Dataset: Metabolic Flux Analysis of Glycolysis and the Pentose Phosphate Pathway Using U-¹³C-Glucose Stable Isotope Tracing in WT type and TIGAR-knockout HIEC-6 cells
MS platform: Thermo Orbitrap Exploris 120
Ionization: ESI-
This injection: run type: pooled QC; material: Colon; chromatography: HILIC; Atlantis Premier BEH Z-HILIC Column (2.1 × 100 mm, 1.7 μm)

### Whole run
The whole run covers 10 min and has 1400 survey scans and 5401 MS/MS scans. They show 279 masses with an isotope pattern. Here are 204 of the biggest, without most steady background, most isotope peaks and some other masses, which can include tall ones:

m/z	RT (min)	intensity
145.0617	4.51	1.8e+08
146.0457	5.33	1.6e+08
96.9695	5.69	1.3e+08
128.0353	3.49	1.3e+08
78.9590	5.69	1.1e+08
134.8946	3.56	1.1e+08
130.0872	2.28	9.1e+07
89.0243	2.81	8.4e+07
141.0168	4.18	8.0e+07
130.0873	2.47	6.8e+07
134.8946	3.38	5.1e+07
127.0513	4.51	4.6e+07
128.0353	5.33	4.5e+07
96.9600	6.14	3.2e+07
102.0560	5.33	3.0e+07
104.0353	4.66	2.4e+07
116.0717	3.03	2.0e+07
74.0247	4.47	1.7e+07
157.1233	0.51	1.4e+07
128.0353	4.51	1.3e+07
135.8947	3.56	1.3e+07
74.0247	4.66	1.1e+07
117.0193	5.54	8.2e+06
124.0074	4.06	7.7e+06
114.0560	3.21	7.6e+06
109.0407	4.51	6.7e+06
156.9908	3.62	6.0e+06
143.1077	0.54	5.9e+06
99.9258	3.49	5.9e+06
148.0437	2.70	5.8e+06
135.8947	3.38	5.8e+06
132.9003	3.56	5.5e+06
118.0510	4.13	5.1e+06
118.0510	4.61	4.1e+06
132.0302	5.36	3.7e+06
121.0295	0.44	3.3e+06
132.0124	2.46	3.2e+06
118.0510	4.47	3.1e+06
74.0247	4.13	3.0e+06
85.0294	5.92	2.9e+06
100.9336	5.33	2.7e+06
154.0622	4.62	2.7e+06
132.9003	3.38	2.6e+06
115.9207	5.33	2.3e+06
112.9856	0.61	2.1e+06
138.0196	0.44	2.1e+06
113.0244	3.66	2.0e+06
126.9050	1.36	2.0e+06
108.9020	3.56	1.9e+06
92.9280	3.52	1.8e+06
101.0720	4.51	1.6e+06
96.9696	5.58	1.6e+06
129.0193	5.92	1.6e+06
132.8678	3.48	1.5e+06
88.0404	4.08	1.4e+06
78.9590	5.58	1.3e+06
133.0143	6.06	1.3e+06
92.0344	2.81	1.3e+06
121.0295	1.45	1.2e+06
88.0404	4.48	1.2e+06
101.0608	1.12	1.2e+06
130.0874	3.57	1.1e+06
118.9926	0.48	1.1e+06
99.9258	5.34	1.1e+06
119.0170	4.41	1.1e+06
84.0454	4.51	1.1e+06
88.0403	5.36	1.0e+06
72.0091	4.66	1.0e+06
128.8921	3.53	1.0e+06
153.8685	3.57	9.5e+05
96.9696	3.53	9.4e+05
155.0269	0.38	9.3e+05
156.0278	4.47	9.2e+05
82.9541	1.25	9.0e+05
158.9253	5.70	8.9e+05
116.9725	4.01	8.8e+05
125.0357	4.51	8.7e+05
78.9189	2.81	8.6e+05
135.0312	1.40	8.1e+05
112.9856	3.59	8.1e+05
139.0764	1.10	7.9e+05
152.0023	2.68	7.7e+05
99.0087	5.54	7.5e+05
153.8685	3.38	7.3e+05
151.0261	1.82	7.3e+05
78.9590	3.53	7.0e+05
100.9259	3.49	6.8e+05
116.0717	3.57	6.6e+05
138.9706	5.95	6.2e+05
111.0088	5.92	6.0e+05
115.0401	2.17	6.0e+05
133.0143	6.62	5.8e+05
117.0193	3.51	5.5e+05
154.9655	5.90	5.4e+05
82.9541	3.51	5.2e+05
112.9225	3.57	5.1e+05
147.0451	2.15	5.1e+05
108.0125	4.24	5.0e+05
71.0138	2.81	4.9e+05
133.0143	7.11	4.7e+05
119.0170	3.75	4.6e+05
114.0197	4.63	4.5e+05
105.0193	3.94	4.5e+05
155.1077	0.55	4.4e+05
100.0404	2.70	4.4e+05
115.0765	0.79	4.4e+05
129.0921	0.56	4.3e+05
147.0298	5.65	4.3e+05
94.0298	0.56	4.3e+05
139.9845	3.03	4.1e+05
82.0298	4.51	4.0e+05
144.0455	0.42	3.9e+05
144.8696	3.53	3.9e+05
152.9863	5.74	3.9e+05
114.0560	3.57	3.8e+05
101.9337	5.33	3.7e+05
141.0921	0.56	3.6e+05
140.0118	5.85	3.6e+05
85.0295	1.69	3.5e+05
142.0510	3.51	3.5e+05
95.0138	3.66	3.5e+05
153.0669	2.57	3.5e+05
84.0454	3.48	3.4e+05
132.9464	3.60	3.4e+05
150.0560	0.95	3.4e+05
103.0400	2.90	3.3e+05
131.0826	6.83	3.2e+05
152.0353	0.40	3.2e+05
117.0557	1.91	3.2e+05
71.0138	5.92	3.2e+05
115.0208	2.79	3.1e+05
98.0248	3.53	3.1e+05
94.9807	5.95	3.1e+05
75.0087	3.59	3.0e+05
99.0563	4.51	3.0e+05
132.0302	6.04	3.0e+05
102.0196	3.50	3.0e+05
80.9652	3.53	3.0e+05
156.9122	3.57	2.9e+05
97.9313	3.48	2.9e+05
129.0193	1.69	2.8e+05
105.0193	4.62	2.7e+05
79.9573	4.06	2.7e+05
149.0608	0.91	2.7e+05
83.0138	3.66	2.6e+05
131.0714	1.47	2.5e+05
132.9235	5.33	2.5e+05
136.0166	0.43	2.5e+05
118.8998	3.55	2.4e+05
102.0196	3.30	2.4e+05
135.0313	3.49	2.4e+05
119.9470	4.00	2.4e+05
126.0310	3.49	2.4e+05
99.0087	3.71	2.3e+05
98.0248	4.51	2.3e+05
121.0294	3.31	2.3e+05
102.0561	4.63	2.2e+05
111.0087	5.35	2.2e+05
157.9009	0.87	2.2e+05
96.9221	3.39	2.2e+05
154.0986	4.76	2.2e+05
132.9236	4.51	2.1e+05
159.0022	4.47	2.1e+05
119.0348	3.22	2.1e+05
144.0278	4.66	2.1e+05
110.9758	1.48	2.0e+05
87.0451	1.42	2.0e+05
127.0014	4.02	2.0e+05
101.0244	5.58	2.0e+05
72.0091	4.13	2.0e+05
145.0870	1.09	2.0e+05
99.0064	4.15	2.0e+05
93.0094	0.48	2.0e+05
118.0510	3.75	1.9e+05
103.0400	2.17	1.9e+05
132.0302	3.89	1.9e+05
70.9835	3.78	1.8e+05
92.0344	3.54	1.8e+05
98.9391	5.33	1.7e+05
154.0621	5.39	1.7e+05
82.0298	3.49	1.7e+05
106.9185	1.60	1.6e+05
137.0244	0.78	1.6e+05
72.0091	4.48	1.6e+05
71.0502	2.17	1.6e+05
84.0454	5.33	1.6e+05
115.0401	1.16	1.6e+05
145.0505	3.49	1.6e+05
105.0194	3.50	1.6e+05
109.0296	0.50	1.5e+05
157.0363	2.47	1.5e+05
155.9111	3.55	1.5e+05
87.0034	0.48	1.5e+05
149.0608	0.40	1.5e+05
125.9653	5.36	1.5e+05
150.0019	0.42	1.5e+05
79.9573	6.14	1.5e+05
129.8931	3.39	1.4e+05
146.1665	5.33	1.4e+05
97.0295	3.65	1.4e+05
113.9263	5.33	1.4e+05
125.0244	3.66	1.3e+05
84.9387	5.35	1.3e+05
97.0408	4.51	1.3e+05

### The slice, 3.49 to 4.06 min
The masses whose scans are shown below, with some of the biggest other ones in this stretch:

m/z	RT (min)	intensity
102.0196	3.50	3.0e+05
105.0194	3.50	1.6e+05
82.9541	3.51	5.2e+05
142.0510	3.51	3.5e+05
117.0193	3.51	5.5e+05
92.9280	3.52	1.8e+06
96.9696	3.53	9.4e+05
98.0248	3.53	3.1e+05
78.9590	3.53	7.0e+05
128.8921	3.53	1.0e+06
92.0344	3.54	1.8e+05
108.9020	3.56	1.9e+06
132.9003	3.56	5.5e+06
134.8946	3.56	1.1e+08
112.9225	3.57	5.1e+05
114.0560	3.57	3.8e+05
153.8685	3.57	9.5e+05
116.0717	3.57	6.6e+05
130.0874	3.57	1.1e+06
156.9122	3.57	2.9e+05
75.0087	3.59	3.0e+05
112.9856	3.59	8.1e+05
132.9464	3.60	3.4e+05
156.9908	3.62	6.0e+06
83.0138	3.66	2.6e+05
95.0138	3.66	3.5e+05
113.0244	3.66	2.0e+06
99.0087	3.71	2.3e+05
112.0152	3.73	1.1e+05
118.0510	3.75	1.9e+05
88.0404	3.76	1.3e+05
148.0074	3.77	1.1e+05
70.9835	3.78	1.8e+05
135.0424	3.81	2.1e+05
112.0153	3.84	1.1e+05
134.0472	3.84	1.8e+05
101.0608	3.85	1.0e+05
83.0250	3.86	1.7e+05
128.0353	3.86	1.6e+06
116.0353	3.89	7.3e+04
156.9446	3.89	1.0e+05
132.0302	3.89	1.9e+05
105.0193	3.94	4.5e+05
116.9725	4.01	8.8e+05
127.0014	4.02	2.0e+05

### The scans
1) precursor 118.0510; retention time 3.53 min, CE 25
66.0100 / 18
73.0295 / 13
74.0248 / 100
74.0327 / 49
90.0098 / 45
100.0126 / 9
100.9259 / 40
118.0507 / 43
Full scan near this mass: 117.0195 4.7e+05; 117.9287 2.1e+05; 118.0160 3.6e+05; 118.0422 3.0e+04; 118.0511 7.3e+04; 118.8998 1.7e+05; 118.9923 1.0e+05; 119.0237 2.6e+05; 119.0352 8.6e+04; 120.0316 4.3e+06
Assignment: Composition C4H8NO3-; not identified further. The spectrum may be mixed.

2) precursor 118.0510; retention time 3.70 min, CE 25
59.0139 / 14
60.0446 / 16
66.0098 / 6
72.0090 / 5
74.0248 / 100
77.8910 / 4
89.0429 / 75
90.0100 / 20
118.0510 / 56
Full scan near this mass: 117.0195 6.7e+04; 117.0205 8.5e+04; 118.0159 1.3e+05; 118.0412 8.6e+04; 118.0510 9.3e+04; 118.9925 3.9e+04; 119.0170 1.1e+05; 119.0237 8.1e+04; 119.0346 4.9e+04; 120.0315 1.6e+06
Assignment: Composition C4H8NO3-; not identified further. (p = 1.00).
Annotated peaks:
- 59.0139 C2H3O2- loss of C2H5NO
- 60.0446 C2H6NO- loss of C2H2O2
- 72.0090 C2H2NO2- loss of C2H6O
- 74.0248 C2H4NO2- loss of C2H4O
- 118.0510 precursor

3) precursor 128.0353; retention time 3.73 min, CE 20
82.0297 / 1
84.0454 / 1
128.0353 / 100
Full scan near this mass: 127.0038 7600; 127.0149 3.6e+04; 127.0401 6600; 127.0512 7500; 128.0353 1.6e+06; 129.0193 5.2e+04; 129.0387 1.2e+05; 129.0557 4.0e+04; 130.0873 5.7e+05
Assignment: Composition C5H6NO3-; not identified further. (p = 1.00). Likely class: Carboxylic acids and derivatives.
Annotated peaks:
- 82.0297 C4H4NO- loss of CH2O2
- 84.0454 C4H6NO- loss of CO2
- 128.0353 precursor

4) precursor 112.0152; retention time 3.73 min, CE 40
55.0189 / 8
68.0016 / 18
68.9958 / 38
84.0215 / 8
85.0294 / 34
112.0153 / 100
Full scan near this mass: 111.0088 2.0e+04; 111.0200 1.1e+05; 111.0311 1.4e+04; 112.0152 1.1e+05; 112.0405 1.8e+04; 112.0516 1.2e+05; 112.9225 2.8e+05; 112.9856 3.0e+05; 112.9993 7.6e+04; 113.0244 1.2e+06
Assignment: Likely formula C3H3N3O2 ([M-H]-, ion C3H2N3O2-). The spectrum may be mixed.

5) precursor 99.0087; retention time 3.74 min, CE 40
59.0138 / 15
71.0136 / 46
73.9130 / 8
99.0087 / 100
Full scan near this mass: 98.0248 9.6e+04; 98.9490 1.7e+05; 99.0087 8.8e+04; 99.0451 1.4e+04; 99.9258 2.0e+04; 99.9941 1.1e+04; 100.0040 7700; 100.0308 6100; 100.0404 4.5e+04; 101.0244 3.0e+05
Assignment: Likely formula C4H4O3 ([M-H]-, ion C4H3O3-). (p = 0.96).
Possible structures (probability):
- Erythronolactone, O=C1OCC(O)C1O as [M-H-H2O]- 0.06
- 3-hydroxycyclobutane-1,2-dione, O=C1CC(O)C1=O as [M-H]- 0.06
- something else 0.88
Annotated peaks:
- 71.0136 C3H3O2- loss of CO
- 99.0087 precursor

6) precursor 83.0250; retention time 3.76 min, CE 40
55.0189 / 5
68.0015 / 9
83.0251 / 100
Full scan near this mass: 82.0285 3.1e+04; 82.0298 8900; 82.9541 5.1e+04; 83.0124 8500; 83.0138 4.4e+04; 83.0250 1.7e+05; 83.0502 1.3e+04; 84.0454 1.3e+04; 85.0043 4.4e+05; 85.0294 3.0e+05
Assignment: Likely formula C3H4N2O ([M-H]-, ion C3H3N2O-). (p = 0.98).
Possible structures (probability):
- N-cyanoacetamide, CC(=O)NC#N as [M-H]- 0.15
- 2-hydroxyprop-1-ene-1-diazonium, CC(O)=C[N+]#N as [M-H]- 0.03
- N-isocyanoacetamide, [C-]#[N+]NC(C)=O as [M-H]- 0.03
- something else 0.79
Annotated peaks:
- 68.0015 C2N2O-•
- 83.0251 precursor

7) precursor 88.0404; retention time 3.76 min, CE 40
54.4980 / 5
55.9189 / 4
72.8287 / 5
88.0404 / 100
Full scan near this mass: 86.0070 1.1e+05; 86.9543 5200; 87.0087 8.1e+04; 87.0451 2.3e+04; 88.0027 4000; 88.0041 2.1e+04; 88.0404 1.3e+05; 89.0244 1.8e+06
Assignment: Composition C3H6NO2-; not identified further. This scan alone may not settle the call.

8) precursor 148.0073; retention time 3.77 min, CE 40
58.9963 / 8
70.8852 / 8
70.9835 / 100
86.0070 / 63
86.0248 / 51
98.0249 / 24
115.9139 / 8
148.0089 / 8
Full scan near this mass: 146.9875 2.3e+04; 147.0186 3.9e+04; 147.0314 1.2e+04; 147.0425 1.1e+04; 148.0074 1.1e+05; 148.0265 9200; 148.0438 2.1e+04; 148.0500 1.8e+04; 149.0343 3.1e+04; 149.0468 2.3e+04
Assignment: Likely formula C4H7NO3S ([M-H]-, ion C4H6NO3S-). (p = 0.85). Likely class: Carboxylic acids and derivatives.
Possible structures for C4H7NO3S [M-H]- (probability):
- 1-oxo-1,3-thiazolidine-4-carboxylic acid, O=C(O)C1CS(=O)CN1 0.48
- 1-oxo-1,2-thiazolidine-3-carboxylic acid, O=C(O)C1CCS(=O)N1 0.07
- something else 0.45
Annotated peaks:
- 58.9963 C2H3S- loss of C2H3NO3
- 86.0070 C3H4NS- loss of CH2O3
- 86.0248 C3H4NO2- loss of CH2OS
- 98.0249 C4H4NO2- loss of H2OS
- 148.0089 precursor

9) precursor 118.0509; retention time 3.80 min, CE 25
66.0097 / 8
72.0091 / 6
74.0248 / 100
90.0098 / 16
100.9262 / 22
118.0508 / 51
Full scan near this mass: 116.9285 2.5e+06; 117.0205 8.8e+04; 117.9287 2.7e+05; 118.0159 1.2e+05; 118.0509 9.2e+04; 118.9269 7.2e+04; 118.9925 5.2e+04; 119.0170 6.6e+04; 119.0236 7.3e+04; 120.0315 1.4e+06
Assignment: Composition C4H8NO3-; not identified further. (p = 0.99). Likely class: Carboxylic acids and derivatives.
Annotated peaks:
- 72.0091 C2H2NO2- loss of C2H6O
- 74.0248 C2H4NO2- loss of C2H4O
- 118.0508 precursor

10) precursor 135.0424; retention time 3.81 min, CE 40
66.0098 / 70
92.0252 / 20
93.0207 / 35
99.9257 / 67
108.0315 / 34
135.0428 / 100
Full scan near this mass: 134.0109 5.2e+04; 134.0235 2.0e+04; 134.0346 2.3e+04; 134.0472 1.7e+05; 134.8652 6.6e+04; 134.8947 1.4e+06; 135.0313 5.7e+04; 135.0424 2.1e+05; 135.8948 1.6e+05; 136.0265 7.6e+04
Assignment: Likely formula C4H4N6 ([M-H]-, ion C4H3N6-). (p = 0.99).
Possible structures for C4H4N6 [M-H]- (probability):
- [1,2,4]triazolo[1,5-a][1,3,5]triazin-7-amine, Nc1ncnc2ncnn12 0.05
- 4,6-diamino-1,3,5-triazine-2-carbonitrile, N#Cc1nc(N)nc(N)n1 0.05
- N=c1nc2nc[nH]nc-2[nH]1 (in silico) 0.03
- something else 0.87

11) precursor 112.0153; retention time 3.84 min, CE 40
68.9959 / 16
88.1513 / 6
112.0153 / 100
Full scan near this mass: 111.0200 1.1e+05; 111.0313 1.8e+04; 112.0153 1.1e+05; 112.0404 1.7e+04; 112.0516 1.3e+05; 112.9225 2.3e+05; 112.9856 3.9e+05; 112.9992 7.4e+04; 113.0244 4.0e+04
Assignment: Composition C3H2N3O2-; not identified further. This scan alone may not settle the call. The spectrum may be mixed.

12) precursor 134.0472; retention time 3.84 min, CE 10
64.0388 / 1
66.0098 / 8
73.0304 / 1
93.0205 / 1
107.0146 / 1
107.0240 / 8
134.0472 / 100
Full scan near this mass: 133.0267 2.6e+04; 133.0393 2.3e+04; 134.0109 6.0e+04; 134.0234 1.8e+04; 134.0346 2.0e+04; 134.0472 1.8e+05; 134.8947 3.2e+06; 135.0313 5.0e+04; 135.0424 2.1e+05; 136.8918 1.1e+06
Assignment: Composition C5H4N5-; not identified further. (p = 1.00)

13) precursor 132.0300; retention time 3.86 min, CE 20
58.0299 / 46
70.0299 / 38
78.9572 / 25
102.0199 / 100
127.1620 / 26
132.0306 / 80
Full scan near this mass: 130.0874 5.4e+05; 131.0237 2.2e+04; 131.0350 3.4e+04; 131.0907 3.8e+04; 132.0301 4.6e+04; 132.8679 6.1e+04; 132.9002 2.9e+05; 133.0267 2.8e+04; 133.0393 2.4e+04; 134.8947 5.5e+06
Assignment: Composition C4H6NO4-; not identified further. (p = 0.99).
Annotated peaks:
- 58.0299 C2H4NO- loss of C2H2O3
- 70.0299 C3H4NO- loss of CH2O3
- 102.0199 C3H4NO3- loss of CH2O
- 132.0306 precursor

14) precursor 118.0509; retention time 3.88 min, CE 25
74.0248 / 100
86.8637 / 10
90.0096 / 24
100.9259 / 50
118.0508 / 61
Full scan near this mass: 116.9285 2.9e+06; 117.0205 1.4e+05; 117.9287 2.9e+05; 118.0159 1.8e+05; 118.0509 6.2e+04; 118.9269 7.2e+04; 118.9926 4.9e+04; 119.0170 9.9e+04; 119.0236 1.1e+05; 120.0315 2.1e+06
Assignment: Composition C4H8NO3-; not identified further. (p = 0.99). Likely class: Carboxylic acids and derivatives.
Annotated peaks:
- 74.0248 C2H4NO2- loss of C2H4O
- 118.0508 precursor

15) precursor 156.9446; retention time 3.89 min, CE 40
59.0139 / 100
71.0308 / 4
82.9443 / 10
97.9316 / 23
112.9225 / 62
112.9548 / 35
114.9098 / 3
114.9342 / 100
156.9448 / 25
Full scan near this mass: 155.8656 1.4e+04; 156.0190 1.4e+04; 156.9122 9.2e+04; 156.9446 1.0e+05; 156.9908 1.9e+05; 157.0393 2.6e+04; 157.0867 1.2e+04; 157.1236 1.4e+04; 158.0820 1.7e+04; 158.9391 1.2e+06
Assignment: Probably not a sample metabolite as such: nickel adduct ion, NiC5H2NNa-. (p = 0.86) The spectrum may be mixed.

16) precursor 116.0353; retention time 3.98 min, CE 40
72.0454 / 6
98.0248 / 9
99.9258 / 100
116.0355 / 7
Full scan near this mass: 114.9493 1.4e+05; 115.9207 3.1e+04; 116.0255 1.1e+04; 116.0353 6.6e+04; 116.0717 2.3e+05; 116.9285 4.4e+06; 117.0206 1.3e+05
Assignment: Composition C4H6NO3-; not identified further. The spectrum may be mixed.

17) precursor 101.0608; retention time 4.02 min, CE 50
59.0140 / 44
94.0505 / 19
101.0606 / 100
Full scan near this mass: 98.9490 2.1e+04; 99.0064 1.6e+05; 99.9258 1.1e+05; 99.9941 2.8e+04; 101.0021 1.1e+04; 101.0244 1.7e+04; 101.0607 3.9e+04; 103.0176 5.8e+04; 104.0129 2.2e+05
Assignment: Composition C5H9O2-; not identified further. This scan alone may not settle the call. (p = 0.97).
Possible structures for C5H10O2 [M-H]- (probability):
- 1,2-dimethylcyclopropane-1,2-diol, CC1(O)CC1(C)O 0.12
- pent-3-ene-2,3-diol, CC=C(O)C(C)O 0.04
- something else 0.84
Annotated peaks:
- 59.0140 C2H3O2- loss of C3H6
- 101.0606 precursor

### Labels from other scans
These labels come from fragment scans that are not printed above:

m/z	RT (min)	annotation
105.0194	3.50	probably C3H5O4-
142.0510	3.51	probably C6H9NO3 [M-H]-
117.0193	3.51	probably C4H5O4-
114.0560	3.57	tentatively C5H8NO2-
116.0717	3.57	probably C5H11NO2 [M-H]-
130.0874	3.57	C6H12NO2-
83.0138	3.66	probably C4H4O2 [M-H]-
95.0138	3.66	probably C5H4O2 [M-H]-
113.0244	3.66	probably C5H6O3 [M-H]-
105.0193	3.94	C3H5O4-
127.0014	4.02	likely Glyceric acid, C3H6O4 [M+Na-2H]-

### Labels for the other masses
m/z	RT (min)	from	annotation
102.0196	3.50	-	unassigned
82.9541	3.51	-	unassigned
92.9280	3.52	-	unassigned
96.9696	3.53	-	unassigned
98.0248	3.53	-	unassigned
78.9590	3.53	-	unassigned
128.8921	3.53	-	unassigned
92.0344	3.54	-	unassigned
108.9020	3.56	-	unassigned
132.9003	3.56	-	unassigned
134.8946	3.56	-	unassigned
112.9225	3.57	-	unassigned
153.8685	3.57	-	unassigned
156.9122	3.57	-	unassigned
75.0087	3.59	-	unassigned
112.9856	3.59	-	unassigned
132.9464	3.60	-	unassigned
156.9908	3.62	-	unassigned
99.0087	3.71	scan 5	probably C4H4O3 [M-H]-
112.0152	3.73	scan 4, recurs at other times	probably C3H3N3O2 [M-H]- (the spectrum may be mixed) (perhaps background, or a peak's tail)
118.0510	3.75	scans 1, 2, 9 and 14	probably C4H8NO3- (the spectrum may be mixed)
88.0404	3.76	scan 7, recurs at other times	probably C3H6NO2- (perhaps background, or a peak's tail)
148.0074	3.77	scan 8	probably C4H7NO3S [M-H]-
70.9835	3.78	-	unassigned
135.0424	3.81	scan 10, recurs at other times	probably C4H4N6 [M-H]- (perhaps background, or a peak's tail)
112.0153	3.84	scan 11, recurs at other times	probably C3H2N3O2- (the spectrum may be mixed) (perhaps background, or a peak's tail)
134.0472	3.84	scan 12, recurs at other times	C5H4N5- (perhaps background, or a peak's tail)
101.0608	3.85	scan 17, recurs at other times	probably C5H9O2- (perhaps background, or a peak's tail)
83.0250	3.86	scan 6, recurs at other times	probably C3H4N2O [M-H]- (perhaps background, or a peak's tail)
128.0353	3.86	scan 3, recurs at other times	C5H6NO3- (perhaps background, or a peak's tail)
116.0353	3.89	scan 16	probably C4H6NO3- (the spectrum may be mixed)
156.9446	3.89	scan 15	probably a nickel adduct ion
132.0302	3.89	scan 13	C4H6NO4-
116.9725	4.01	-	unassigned